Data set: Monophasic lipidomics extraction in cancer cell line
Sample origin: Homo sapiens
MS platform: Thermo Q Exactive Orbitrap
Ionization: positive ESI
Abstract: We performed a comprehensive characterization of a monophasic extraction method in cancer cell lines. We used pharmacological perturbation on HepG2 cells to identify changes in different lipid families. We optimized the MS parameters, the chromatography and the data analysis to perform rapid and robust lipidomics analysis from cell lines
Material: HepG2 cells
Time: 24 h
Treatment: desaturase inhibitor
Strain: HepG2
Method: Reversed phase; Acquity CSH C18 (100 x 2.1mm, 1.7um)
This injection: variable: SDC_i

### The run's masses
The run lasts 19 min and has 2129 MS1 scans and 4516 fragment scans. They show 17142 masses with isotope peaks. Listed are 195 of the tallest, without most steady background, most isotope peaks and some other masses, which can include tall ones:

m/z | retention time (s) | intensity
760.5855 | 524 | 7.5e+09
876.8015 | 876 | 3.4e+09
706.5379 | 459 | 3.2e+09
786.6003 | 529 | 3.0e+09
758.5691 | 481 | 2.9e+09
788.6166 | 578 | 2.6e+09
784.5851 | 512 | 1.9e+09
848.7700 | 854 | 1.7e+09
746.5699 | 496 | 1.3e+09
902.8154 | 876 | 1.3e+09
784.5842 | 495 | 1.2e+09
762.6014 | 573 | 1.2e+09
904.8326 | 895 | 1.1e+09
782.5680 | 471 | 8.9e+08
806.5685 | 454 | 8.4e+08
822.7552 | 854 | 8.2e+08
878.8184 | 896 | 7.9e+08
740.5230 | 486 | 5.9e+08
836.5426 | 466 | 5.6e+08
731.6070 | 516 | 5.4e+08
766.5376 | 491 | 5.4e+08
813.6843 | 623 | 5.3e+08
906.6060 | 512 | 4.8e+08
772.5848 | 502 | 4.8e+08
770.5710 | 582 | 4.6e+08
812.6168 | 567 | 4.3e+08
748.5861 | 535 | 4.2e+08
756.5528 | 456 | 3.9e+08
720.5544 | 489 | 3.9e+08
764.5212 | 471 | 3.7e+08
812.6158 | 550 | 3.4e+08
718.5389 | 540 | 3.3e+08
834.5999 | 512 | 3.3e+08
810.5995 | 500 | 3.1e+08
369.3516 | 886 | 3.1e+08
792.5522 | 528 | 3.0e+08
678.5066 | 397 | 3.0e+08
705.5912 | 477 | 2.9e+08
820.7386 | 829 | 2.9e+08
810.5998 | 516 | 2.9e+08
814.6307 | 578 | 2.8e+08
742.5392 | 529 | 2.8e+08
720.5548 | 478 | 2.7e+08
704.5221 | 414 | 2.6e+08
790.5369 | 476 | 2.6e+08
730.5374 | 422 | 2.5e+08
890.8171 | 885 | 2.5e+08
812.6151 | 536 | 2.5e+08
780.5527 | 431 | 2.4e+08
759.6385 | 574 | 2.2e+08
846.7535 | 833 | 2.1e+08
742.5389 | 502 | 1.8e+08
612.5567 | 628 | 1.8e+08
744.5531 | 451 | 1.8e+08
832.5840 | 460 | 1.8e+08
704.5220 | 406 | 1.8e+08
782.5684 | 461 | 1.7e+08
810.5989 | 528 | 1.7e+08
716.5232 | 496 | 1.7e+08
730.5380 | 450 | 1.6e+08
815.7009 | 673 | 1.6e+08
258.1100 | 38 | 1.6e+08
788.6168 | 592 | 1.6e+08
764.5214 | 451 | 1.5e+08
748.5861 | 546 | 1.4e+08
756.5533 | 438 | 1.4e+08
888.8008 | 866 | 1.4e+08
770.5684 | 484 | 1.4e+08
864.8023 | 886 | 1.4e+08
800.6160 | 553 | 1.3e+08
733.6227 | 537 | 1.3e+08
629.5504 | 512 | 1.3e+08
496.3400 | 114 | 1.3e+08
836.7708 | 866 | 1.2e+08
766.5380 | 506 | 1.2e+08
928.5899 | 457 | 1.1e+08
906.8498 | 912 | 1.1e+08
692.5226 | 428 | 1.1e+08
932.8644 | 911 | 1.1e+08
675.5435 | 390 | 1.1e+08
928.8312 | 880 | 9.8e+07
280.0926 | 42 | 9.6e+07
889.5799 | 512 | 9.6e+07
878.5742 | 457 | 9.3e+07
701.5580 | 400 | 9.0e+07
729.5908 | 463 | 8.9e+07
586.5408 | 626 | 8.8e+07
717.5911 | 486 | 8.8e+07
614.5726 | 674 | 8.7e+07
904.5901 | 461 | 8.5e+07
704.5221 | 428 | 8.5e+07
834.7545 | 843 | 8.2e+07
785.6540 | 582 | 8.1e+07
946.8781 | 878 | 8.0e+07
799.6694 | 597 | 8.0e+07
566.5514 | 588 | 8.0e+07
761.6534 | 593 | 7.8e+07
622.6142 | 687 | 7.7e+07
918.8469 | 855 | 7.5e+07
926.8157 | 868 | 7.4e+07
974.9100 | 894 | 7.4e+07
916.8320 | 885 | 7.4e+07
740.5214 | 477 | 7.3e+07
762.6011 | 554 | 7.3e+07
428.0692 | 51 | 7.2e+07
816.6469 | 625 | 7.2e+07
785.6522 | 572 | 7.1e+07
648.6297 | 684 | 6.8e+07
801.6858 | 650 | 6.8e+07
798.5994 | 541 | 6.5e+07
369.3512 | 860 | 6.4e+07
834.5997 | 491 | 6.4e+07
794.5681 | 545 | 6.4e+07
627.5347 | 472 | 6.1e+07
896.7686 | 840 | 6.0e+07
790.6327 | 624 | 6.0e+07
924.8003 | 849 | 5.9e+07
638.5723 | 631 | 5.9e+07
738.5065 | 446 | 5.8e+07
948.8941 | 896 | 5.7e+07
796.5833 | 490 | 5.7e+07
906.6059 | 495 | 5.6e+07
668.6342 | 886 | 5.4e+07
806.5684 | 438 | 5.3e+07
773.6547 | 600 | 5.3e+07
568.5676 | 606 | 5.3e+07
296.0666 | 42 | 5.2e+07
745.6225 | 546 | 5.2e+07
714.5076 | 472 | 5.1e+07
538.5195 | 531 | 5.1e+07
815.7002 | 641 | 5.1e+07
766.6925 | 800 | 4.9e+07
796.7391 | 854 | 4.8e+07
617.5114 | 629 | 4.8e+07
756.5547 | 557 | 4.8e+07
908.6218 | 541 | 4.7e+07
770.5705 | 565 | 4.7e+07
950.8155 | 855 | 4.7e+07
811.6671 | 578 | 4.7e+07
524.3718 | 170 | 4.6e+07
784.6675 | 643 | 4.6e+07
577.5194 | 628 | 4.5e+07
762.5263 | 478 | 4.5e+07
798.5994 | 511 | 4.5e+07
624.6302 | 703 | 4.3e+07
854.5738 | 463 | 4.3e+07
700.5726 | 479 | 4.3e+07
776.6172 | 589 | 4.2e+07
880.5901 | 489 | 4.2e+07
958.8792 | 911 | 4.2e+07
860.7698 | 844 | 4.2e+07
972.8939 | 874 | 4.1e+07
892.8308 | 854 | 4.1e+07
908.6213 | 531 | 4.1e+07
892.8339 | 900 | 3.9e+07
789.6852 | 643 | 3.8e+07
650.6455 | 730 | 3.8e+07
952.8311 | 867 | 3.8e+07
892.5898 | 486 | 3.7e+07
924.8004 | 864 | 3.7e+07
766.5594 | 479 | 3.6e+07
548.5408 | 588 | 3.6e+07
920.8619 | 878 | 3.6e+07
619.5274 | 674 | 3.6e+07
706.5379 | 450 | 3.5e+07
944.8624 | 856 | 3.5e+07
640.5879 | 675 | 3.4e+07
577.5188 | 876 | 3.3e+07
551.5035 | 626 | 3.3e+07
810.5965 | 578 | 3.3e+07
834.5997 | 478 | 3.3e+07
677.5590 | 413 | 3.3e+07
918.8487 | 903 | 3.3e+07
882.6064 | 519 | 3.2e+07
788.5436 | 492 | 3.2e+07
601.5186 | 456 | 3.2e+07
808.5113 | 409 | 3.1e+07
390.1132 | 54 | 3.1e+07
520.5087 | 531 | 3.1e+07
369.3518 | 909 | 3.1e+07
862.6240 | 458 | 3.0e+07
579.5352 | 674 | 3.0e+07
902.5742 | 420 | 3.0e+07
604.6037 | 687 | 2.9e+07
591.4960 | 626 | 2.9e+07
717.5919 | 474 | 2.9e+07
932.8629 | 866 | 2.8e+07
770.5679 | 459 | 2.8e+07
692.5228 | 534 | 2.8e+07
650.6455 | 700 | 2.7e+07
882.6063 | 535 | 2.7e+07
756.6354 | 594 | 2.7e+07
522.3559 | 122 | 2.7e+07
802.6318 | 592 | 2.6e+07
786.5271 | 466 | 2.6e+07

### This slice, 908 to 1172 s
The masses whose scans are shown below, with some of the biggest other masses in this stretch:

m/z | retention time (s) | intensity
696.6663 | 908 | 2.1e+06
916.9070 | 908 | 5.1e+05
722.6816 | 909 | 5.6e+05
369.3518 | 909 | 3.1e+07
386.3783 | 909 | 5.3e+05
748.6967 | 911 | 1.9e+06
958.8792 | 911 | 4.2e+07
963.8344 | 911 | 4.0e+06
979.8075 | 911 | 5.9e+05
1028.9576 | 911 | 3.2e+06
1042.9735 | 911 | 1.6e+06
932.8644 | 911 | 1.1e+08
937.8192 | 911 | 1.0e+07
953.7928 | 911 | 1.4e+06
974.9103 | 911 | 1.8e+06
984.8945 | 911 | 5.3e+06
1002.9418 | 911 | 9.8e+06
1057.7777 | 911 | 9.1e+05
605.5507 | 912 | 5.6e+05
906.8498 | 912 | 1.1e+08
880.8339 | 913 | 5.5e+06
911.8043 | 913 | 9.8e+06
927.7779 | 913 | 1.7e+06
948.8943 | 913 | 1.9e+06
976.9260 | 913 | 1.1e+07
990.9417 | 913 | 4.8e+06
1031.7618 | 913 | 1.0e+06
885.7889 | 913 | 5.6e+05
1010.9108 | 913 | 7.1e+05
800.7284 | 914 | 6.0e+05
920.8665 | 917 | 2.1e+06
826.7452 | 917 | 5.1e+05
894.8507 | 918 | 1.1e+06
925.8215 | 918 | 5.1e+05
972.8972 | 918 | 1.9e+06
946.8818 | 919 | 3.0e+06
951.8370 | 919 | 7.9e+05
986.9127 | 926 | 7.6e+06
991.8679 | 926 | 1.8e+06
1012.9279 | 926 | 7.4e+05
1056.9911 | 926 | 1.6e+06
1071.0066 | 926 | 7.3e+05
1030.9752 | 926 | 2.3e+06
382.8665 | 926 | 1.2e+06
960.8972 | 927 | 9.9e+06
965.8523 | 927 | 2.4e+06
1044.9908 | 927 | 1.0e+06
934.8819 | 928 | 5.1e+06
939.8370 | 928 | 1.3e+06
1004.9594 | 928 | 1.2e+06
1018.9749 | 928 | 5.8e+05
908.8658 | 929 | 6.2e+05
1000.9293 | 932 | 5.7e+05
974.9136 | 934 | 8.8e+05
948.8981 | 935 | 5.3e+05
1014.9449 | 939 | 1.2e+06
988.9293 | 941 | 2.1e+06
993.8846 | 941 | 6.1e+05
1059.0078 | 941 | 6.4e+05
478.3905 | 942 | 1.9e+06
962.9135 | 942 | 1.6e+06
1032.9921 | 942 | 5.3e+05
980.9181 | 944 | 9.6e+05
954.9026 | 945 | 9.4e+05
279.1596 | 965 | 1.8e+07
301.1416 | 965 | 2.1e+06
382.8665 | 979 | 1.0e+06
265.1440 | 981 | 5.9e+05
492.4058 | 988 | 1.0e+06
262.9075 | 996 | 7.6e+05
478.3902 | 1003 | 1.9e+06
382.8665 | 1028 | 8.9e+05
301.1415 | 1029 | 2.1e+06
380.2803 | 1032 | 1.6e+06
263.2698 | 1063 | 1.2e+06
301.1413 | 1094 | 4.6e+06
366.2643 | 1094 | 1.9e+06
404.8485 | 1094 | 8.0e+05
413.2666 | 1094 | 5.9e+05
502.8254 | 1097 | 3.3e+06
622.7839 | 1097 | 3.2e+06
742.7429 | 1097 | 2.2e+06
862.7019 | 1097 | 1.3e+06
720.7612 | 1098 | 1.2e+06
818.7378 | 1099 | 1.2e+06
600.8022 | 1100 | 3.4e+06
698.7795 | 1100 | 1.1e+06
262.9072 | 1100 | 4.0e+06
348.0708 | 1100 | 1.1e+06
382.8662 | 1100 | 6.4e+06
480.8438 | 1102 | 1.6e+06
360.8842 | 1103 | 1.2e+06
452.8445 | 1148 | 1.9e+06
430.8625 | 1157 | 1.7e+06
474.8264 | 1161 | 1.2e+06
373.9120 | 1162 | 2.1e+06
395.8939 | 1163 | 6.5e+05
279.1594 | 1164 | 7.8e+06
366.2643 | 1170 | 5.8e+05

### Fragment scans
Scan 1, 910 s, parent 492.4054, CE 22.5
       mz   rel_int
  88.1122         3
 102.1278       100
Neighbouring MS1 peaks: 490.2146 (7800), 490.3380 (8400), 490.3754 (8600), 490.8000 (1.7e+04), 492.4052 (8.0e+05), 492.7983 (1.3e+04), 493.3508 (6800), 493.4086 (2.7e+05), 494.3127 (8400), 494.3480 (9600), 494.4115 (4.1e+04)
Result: Ion formula probably C30H54NO4+. Confidence 0.74.
Peak formulas, by exact mass:
102.1278 C6H16N+

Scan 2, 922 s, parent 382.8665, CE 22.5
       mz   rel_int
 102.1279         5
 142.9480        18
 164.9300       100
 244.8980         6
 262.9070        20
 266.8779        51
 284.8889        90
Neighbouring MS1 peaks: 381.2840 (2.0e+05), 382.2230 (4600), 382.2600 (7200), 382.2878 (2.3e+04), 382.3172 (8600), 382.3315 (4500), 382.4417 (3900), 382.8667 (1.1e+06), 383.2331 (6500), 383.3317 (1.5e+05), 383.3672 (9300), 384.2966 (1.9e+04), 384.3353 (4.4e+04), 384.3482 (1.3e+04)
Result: Likely inorganic or metal-containing ion. Confidence 0.80.

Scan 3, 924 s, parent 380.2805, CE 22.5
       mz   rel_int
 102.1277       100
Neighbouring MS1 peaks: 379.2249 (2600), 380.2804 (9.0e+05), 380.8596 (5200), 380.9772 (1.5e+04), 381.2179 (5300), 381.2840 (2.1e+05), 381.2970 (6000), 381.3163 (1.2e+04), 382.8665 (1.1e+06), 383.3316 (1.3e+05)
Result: Ion formula probably C22H38NO4+. This scan alone may not settle the call. Confidence 0.82.
Peak formulas, by exact mass:
102.1277 C6H16N+

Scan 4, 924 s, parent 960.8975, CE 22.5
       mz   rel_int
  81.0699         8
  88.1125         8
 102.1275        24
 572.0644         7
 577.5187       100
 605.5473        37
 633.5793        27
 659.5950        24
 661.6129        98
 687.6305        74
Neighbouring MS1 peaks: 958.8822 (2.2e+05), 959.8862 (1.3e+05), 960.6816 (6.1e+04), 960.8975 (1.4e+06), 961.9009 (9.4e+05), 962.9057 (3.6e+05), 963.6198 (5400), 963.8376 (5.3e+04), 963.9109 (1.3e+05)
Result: Composition C61H118NO6+; not identified further. Confidence 1.00. Likely class: Glycerolipids.
Peak formulas, by exact mass:
81.0699 C6H9+
577.5187 C37H69O4+
605.5473 C39H73O4+
633.5793 C41H77O4+
659.5950 C43H79O4+
661.6129 C43H81O4+
687.6305 C45H83O4+

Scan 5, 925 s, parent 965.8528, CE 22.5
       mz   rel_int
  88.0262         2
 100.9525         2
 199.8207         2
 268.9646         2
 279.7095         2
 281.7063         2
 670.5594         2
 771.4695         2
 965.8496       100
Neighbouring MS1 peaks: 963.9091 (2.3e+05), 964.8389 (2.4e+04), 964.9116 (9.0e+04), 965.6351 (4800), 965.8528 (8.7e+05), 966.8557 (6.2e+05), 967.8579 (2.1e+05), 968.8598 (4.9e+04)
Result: Ion formula probably C63H113O6+. This scan alone may not settle the call.

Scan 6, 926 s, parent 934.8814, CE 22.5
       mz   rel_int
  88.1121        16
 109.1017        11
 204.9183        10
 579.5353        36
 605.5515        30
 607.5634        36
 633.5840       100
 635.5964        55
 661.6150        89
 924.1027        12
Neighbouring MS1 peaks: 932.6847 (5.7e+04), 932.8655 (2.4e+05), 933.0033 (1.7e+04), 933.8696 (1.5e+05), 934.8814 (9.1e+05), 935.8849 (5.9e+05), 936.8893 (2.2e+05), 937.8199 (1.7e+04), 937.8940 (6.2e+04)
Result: Composition C59H116NO6+; not identified further. Confidence 1.00.
Peak formulas, by exact mass:
109.1017 C8H13+
579.5353 C37H71O4+
605.5515 C39H73O4+
607.5634 C39H75O4+
633.5840 C41H77O4+
635.5964 C41H79O4+
661.6150 C43H81O4+

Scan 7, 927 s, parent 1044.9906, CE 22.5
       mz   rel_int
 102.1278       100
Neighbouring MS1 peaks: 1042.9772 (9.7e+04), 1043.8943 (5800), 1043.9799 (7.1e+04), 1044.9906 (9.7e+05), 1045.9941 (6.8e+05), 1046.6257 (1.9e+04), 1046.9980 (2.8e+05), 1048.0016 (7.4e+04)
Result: Ion formula probably C67H130NO6+. Confidence 0.57.

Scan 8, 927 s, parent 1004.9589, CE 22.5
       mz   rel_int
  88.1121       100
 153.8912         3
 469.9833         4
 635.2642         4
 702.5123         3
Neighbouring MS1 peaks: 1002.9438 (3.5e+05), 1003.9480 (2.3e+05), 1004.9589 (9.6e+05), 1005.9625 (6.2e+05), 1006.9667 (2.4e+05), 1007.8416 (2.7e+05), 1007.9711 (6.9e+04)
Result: Ion formula probably C64H126NO6+. Confidence 0.72.

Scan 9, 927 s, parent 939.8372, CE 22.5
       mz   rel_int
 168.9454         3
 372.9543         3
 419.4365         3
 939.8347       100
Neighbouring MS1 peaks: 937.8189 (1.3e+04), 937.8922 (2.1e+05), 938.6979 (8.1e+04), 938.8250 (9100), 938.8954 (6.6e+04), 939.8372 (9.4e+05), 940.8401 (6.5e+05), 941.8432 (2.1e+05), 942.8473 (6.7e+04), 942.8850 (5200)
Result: Composition C59H112NaO6+; not identified further. Another ion of the same compound would help confirm this.

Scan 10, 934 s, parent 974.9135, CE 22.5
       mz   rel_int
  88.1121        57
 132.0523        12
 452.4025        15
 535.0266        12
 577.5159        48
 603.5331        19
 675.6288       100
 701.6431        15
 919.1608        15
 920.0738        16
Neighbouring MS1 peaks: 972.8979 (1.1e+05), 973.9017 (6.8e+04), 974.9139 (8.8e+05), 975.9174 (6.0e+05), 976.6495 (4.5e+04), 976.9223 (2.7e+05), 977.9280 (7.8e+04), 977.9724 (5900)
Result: Formula only (level 4): ion C62H120NO6+; adduct uncertain.
Peak formulas, by exact mass:
88.1121 C5H14N+
452.4025 C32H52O+•
577.5159 C37H69O4+
603.5331 C39H71O4+
675.6288 C44H83O4+
701.6431 C46H85O4+

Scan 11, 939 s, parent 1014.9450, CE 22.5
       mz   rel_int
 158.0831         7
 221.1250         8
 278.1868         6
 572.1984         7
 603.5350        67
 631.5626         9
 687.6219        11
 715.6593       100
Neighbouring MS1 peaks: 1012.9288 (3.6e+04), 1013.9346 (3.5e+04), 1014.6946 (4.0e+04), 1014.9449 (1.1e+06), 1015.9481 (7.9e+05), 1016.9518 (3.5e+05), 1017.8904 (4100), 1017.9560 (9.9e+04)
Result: Lipid: TG 62:3 (C65H120O6, [M+NH4]+).
Peak formulas, by exact mass:
603.5350 C39H71O4+
631.5626 C41H75O4+
715.6593 C47H87O4+

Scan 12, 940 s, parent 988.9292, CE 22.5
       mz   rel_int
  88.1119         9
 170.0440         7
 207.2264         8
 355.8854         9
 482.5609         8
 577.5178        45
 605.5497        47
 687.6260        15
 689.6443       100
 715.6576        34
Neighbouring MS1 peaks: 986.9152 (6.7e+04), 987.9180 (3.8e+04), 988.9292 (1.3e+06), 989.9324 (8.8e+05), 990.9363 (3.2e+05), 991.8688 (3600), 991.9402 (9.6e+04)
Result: triacylglycerol; TG 60:2; C63H118O6; [M+NH4]+.
Peak formulas, by exact mass:
88.1119 C5H14N+
170.0440 C7H8NO4+
577.5178 C37H69O4+
605.5497 C39H73O4+
687.6260 C45H83O4+
689.6443 C45H85O4+
715.6576 C47H87O4+

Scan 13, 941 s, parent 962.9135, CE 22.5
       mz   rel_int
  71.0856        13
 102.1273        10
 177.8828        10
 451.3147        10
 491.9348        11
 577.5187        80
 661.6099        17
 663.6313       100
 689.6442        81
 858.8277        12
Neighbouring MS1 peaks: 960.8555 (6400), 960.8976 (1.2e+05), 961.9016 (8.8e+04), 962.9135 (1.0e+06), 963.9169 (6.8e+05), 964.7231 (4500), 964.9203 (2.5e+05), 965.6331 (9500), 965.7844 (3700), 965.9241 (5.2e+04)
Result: Composition C61H120NO6+; not identified further. Confidence 1.00.
Peak formulas, by exact mass:
71.0856 C5H11+
577.5187 C37H69O4+
661.6099 C43H81O4+
663.6313 C43H83O4+
689.6442 C45H85O4+
858.8277 C56H108NO4+

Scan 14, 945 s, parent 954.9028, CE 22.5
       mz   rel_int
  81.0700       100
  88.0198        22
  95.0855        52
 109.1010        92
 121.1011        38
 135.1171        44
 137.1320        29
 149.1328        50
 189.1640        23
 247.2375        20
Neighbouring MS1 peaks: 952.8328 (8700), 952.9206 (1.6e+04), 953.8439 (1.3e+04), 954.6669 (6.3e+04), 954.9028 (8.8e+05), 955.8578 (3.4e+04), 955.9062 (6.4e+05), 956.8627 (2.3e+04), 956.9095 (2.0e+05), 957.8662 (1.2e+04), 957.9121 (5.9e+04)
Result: By mass alone: 149.1328 C11H17+, 137.1320 C10H17+, 135.1171 C10H15+, 121.1011 C9H13+, 109.1010 C8H13+, 95.0855 C7H11+, 81.0700 C6H9+.

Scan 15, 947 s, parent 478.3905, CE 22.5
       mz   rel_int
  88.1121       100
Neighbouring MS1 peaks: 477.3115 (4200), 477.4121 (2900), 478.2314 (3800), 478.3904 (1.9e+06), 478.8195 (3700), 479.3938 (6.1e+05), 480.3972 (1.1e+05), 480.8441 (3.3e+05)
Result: Composition C29H52NO4+; not identified further. Confidence 0.97.
Peak formulas, by exact mass:
88.1121 C5H14N+

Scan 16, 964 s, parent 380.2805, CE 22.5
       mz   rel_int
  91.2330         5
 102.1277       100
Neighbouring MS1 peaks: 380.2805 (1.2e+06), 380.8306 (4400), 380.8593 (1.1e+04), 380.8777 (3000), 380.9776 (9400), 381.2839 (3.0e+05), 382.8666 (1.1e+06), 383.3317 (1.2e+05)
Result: Ion formula probably C22H38NO4+. This scan alone may not settle the call. Confidence 0.89.
Peak formulas, by exact mass:
102.1277 C6H16N+

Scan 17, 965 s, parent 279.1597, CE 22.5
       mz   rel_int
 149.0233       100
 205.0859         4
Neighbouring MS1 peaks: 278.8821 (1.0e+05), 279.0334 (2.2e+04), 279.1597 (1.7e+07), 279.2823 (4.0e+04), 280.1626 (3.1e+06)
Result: Likely formula C16H22O4 ([M+H]+, ion C16H23O4+). Confidence 0.72. Likely class: Benzene and substituted derivatives.
Candidates for C16H22O4 [M+H]+, with the chance of each:
Dibutyl phthalate, CCCCOC(=O)c1ccccc1C(=O)OCCCC 0.44
Diisobutyl phthalate, CC(C)COC(=O)c1ccccc1C(=O)OCC(C)C 0.07
Butyl isobutyl phthalate, CCCCOC(=O)c1ccccc1C(=O)OCC(C)C 0.05
other 0.44
Peak formulas, by exact mass:
149.0233 C8H5O3+

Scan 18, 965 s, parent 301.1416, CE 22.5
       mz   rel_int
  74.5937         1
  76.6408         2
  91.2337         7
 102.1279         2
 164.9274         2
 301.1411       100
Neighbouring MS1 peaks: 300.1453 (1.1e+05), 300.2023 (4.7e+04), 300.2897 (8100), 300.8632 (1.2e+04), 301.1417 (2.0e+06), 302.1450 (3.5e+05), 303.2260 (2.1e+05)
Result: Composition C16H22NaO4+; not identified further. Another ion of the same compound would help confirm this.

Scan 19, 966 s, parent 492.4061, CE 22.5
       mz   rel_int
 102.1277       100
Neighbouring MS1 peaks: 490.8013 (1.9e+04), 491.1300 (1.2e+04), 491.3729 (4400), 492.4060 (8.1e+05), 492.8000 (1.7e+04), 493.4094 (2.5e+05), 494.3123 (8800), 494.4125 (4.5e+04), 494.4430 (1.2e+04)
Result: Ion formula probably C30H54NO4+. This scan alone may not settle the call. Confidence 0.76.
Peak formulas, by exact mass:
102.1277 C6H16N+

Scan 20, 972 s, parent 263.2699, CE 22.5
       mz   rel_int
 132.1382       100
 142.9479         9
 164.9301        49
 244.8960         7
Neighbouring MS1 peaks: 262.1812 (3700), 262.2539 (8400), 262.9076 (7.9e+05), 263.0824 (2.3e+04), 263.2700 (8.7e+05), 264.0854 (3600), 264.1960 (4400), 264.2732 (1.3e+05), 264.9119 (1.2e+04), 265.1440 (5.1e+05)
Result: Ion formula probably C14H35N2O2+. Confidence 0.51.
Peak formulas, by exact mass:
132.1382 C7H18NO+

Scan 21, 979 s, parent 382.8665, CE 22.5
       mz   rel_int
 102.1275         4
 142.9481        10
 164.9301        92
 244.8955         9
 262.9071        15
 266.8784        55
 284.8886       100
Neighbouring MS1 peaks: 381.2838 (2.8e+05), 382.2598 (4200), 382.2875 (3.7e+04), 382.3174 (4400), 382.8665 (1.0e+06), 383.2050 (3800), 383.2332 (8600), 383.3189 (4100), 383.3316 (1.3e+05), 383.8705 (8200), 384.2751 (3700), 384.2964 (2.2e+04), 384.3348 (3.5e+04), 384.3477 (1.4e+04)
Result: Likely inorganic or metal-containing ion. Confidence 0.80.

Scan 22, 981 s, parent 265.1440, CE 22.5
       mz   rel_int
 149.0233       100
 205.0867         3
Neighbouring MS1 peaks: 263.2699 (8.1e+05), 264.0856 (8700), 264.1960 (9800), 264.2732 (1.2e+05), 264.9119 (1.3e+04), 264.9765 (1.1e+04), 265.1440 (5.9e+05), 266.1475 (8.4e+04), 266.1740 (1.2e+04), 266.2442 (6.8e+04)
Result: Likely formula C15H20O4 ([M+H]+, ion C15H21O4+). Confidence 0.99. Likely class: Benzene and substituted derivatives.
Candidates for C15H20O4 [M+H]+, with the chance of each:
CCCCOC(=O)c1ccccc1C(=O)OCCC 0.10
other 0.90
Peak formulas, by exact mass:
149.0233 C8H5O3+

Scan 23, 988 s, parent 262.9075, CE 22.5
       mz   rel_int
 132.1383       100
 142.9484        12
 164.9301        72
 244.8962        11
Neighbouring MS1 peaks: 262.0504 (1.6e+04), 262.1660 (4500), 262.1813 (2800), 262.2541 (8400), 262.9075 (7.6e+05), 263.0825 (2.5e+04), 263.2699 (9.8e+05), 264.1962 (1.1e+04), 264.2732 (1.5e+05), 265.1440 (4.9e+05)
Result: Likely inorganic or metal-containing ion. Confidence 0.80. The spectrum may be mixed.

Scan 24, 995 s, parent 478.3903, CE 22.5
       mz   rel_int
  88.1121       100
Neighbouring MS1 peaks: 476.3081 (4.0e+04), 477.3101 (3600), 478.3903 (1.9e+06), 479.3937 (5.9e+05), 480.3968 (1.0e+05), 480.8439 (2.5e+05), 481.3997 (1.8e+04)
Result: Composition C29H52NO4+; not identified further. This scan alone may not settle the call. Confidence 0.95.
Peak formulas, by exact mass:
88.1121 C5H14N+

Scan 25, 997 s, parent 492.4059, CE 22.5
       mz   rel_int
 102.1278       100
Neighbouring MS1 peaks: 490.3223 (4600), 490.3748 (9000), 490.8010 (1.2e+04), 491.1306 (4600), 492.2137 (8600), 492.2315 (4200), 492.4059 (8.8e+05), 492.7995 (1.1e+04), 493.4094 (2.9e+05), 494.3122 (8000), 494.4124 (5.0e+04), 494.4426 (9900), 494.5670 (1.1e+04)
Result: Ion formula probably C30H54NO4+. Confidence 0.55.
Peak formulas, by exact mass:
102.1278 C6H16N+

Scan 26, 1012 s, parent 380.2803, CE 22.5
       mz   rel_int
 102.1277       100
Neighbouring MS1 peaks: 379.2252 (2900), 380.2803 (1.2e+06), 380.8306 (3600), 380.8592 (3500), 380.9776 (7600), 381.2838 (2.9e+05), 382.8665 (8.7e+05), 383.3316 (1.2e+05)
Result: Ion formula probably C22H38NO4+. This scan alone may not settle the call. Confidence 0.88.
Peak formulas, by exact mass:
102.1277 C6H16N+

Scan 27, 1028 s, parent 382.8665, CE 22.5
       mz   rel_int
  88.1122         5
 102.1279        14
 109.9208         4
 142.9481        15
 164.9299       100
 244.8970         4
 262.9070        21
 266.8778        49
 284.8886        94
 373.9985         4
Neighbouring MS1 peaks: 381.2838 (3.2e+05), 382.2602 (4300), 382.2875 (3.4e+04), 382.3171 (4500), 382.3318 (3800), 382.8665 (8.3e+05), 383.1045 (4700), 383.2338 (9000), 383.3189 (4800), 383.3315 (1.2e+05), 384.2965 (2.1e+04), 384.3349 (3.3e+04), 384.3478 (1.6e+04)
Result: Likely inorganic or metal-containing ion. Confidence 0.80.

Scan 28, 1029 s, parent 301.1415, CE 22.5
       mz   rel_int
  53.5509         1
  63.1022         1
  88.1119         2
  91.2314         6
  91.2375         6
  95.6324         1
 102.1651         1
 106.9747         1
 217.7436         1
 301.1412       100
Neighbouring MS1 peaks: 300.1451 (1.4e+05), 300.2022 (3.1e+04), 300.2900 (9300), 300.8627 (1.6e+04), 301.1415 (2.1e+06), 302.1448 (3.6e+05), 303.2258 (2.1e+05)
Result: Composition C16H22NaO4+; not identified further. Another ion of the same compound would help confirm this.

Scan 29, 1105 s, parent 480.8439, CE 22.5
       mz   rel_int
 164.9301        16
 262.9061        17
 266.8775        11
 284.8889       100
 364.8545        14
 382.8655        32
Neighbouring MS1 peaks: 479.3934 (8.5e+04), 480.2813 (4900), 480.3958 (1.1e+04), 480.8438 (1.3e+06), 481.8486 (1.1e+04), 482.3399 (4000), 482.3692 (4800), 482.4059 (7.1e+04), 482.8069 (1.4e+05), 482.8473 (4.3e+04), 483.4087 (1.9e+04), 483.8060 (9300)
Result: Likely inorganic or metal-containing ion. Confidence 0.80.

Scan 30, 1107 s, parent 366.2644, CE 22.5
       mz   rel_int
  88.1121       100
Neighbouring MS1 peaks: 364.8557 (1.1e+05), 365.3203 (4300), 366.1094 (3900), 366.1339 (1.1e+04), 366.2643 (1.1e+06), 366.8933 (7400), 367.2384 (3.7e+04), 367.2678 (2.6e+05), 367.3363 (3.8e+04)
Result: Ion formula probably C21H36NO4+. This scan alone may not settle the call. Confidence 0.80.
Candidates for C21H32O4 [M+NH4]+, with the chance of each:
CC(=O)C1(O)CCC2C3CCC4CC(O)CCC4(C)C3C(=O)CC21C 0.10
other 0.90
Peak formulas, by exact mass:
88.1121 C5H14N+

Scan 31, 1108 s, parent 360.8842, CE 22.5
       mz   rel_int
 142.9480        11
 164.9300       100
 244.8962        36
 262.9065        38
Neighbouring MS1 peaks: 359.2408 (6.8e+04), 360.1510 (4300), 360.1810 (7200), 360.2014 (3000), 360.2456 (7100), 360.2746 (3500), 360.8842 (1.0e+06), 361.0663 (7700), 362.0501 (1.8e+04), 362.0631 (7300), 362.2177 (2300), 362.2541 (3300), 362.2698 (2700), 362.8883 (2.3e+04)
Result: Likely inorganic or metal-containing ion. Confidence 0.80.

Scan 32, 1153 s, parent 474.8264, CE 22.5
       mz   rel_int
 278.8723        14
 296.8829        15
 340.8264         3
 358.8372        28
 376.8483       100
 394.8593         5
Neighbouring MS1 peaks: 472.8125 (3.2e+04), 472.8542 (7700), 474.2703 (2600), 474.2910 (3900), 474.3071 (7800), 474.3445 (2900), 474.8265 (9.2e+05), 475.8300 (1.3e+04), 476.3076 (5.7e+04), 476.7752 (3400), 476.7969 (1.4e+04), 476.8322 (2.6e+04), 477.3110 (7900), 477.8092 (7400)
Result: Likely inorganic or metal-containing ion. Confidence 0.80.

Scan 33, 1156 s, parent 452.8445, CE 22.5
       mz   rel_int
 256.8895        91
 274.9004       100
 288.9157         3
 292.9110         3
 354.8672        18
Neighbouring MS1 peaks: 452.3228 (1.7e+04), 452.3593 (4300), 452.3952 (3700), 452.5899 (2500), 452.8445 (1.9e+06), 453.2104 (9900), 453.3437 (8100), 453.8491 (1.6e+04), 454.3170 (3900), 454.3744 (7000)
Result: Likely inorganic or metal-containing ion. Confidence 0.80.

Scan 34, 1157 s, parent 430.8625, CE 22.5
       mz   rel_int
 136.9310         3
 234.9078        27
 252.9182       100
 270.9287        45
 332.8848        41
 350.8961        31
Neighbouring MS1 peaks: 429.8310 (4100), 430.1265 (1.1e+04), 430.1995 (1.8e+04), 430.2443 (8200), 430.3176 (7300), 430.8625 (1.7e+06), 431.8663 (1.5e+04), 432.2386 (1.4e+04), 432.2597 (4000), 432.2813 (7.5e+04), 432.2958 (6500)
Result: Likely inorganic or metal-containing ion. Confidence 0.80.

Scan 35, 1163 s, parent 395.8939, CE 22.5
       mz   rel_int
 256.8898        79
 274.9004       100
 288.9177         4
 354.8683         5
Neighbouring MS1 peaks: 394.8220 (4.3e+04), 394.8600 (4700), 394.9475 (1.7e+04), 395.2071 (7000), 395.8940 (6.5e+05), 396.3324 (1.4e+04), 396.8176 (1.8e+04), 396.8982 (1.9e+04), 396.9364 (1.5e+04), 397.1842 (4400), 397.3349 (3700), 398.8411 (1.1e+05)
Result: Likely inorganic or metal-containing ion. Confidence 0.80.

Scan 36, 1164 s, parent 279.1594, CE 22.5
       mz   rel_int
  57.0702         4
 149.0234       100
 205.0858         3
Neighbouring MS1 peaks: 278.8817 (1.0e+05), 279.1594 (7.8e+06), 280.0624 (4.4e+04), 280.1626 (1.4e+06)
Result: Likely formula C16H22O4 ([M+H]+, ion C16H23O4+). Confidence 0.74. Likely class: Benzene and substituted derivatives.
Candidates for C16H22O4 [M+H]+, with the chance of each:
Dibutyl phthalate, CCCCOC(=O)c1ccccc1C(=O)OCCCC 0.44
Diisobutyl phthalate, CC(C)COC(=O)c1ccccc1C(=O)OCC(C)C 0.08
Butyl isobutyl phthalate, CCCCOC(=O)c1ccccc1C(=O)OCC(C)C 0.06
Octyl hydrogen phthalate, CCCCCCCCOC(=O)c1ccccc1C(=O)O 0.04
other 0.38
Peak formulas, by exact mass:
57.0702 C4H9+
149.0234 C8H5O3+

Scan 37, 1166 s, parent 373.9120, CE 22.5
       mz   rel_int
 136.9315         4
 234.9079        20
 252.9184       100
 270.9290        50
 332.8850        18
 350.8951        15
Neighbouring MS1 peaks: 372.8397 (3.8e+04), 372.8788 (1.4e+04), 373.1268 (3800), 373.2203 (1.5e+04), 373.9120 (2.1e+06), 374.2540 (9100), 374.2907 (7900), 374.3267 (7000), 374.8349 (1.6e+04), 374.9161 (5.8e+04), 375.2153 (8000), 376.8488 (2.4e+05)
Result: Likely inorganic or metal-containing ion. Confidence 0.80.

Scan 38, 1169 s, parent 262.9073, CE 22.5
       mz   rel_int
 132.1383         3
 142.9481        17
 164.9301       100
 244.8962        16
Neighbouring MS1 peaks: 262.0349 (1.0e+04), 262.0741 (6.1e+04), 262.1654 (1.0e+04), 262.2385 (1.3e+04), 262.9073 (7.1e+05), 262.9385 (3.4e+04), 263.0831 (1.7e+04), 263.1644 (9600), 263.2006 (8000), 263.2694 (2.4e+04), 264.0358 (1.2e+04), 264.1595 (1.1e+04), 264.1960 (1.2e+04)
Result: Likely inorganic or metal-containing ion. Confidence 0.80.

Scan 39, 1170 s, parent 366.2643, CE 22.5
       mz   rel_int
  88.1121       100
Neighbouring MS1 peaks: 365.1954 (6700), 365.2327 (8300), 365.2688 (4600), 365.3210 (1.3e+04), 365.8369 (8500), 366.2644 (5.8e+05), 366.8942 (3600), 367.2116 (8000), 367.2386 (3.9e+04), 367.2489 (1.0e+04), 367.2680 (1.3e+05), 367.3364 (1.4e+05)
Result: Ion formula probably C21H36NO4+. Confidence 0.86.
Candidates for C21H32O4 [M+NH4]+, with the chance of each:
CC(=O)C1(O)CCC2C3CCC4CC(O)CCC4(C)C3C(=O)CC21C 0.13
other 0.87
Peak formulas, by exact mass:
88.1121 C5H14N+

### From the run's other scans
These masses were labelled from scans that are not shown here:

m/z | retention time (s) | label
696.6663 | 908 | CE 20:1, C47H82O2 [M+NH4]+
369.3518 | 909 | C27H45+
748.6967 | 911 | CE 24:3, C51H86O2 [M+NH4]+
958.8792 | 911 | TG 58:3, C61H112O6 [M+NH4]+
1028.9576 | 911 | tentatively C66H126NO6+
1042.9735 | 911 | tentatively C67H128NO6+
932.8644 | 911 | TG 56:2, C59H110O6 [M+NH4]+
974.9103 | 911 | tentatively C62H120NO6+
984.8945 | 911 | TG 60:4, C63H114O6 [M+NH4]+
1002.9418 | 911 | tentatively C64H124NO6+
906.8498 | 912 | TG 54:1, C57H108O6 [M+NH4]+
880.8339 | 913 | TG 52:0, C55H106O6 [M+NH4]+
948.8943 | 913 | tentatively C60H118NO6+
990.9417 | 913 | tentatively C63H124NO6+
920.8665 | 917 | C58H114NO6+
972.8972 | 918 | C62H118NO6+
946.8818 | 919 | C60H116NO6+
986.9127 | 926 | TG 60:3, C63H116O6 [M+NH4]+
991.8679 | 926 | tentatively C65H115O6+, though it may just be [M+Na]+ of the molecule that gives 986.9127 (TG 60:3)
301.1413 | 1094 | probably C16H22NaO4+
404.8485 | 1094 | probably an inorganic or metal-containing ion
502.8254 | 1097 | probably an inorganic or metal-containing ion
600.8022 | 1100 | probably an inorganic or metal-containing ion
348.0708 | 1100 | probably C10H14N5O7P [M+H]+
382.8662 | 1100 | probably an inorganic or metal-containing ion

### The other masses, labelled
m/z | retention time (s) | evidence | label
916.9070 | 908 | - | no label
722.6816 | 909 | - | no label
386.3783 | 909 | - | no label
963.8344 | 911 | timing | probably [M+Na]+ of the molecule that gives 958.8792 (TG 58:3)
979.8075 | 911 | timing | probably [M+K]+ of the molecule that gives 958.8792 (TG 58:3)
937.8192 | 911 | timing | probably [M+Na]+ of the molecule that gives 932.8644 (TG 56:2)
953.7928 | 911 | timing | probably [M+K]+ of the molecule that gives 932.8644 (TG 56:2)
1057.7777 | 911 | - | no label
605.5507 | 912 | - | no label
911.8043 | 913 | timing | probably [M+Na]+ of the molecule that gives 906.8498 (TG 54:1)
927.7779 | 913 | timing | probably [M+K]+ of the molecule that gives 906.8498 (TG 54:1)
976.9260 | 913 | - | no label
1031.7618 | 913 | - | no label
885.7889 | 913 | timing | probably [M+Na]+ of the molecule that gives 880.8339 (TG 52:0)
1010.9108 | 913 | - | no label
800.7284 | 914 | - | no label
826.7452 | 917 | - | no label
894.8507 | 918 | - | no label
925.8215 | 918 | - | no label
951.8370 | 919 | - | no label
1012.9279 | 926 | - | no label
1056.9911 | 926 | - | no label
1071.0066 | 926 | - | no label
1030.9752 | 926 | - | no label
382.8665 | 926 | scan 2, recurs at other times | probably an inorganic or metal-containing ion (perhaps background, or a peak's tail)
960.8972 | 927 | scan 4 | C61H118NO6+
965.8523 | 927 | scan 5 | tentatively C63H113O6+
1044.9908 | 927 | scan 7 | tentatively C67H130NO6+
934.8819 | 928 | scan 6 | C59H116NO6+
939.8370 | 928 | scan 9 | probably C59H112NaO6+
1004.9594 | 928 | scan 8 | tentatively C64H126NO6+
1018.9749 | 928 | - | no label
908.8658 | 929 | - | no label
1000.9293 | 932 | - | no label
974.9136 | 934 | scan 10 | C62H120NO6+
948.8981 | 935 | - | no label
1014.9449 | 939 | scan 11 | TG 62:3, C65H120O6 [M+NH4]+
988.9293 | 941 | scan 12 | TG 60:2, C63H118O6 [M+NH4]+
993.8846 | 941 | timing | probably [M+Na]+ of the molecule that gives 988.9293 (TG 60:2)
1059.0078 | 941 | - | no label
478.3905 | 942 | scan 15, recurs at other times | C29H52NO4+ (perhaps background, or a peak's tail)
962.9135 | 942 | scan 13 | C61H120NO6+
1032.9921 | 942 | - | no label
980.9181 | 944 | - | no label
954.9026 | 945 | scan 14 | no label
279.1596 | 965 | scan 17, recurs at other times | probably C16H22O4 [M+H]+ (perhaps background, or a peak's tail)
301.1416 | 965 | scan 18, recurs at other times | probably C16H22NaO4+ (perhaps background, or a peak's tail)
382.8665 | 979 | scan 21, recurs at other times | probably an inorganic or metal-containing ion (perhaps background, or a peak's tail)
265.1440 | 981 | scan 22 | probably C15H20O4 [M+H]+
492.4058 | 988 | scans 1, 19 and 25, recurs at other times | tentatively C30H54NO4+ (perhaps background, or a peak's tail)
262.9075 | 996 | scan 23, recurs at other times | probably an inorganic or metal-containing ion (perhaps background, or a peak's tail)
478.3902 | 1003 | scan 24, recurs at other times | probably C29H52NO4+ (perhaps background, or a peak's tail)
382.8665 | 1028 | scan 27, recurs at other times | probably an inorganic or metal-containing ion (perhaps background, or a peak's tail)
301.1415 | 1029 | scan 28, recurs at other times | probably C16H22NaO4+ (perhaps background, or a peak's tail)
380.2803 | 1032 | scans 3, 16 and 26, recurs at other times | tentatively C22H38NO4+ (perhaps background, or a peak's tail)
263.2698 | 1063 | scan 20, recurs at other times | tentatively C14H35N2O2+ (perhaps background, or a peak's tail)
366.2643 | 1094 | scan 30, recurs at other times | tentatively C21H36NO4+ (perhaps background, or a peak's tail)
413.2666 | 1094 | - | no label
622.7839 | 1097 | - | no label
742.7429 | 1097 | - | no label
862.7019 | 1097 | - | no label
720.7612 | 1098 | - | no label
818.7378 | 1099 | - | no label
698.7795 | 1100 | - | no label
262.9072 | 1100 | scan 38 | probably an inorganic or metal-containing ion
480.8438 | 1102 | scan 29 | probably an inorganic or metal-containing ion
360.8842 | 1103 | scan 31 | probably an inorganic or metal-containing ion
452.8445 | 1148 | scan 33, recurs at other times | probably an inorganic or metal-containing ion (perhaps background, or a peak's tail)
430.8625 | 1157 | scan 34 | probably an inorganic or metal-containing ion
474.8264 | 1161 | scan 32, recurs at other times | probably an inorganic or metal-containing ion (perhaps background, or a peak's tail)
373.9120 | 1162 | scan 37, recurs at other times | probably an inorganic or metal-containing ion (perhaps background, or a peak's tail)
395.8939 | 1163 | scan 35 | probably an inorganic or metal-containing ion
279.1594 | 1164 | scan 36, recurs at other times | probably C16H22O4 [M+H]+ (perhaps background, or a peak's tail)
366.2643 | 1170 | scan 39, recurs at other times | tentatively C21H36NO4+ (perhaps background, or a peak's tail)

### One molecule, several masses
- At 911 s, 3 masses probably come from one molecule, TG 58:3 (C61H112O6): 958.8792 [M+NH4]+, 963.8344 [M+Na]+ and 979.8075 [M+K]+.
- At 911 s, 3 masses probably come from one molecule, TG 56:2 (C59H110O6): 932.8644 [M+NH4]+, 937.8192 [M+Na]+ and 953.7928 [M+K]+.
- At 912 s, 3 masses probably come from one molecule, TG 54:1 (C57H108O6): 906.8498 [M+NH4]+, 911.8043 [M+Na]+ and 927.7779 [M+K]+.
- At 913 s, 2 masses probably come from one molecule, TG 52:0 (C55H106O6): 880.8339 [M+NH4]+ and 885.7889 [M+Na]+.
- At 941 s, 2 masses probably come from one molecule, TG 60:2 (C63H118O6): 988.9293 [M+NH4]+ and 993.8846 [M+Na]+.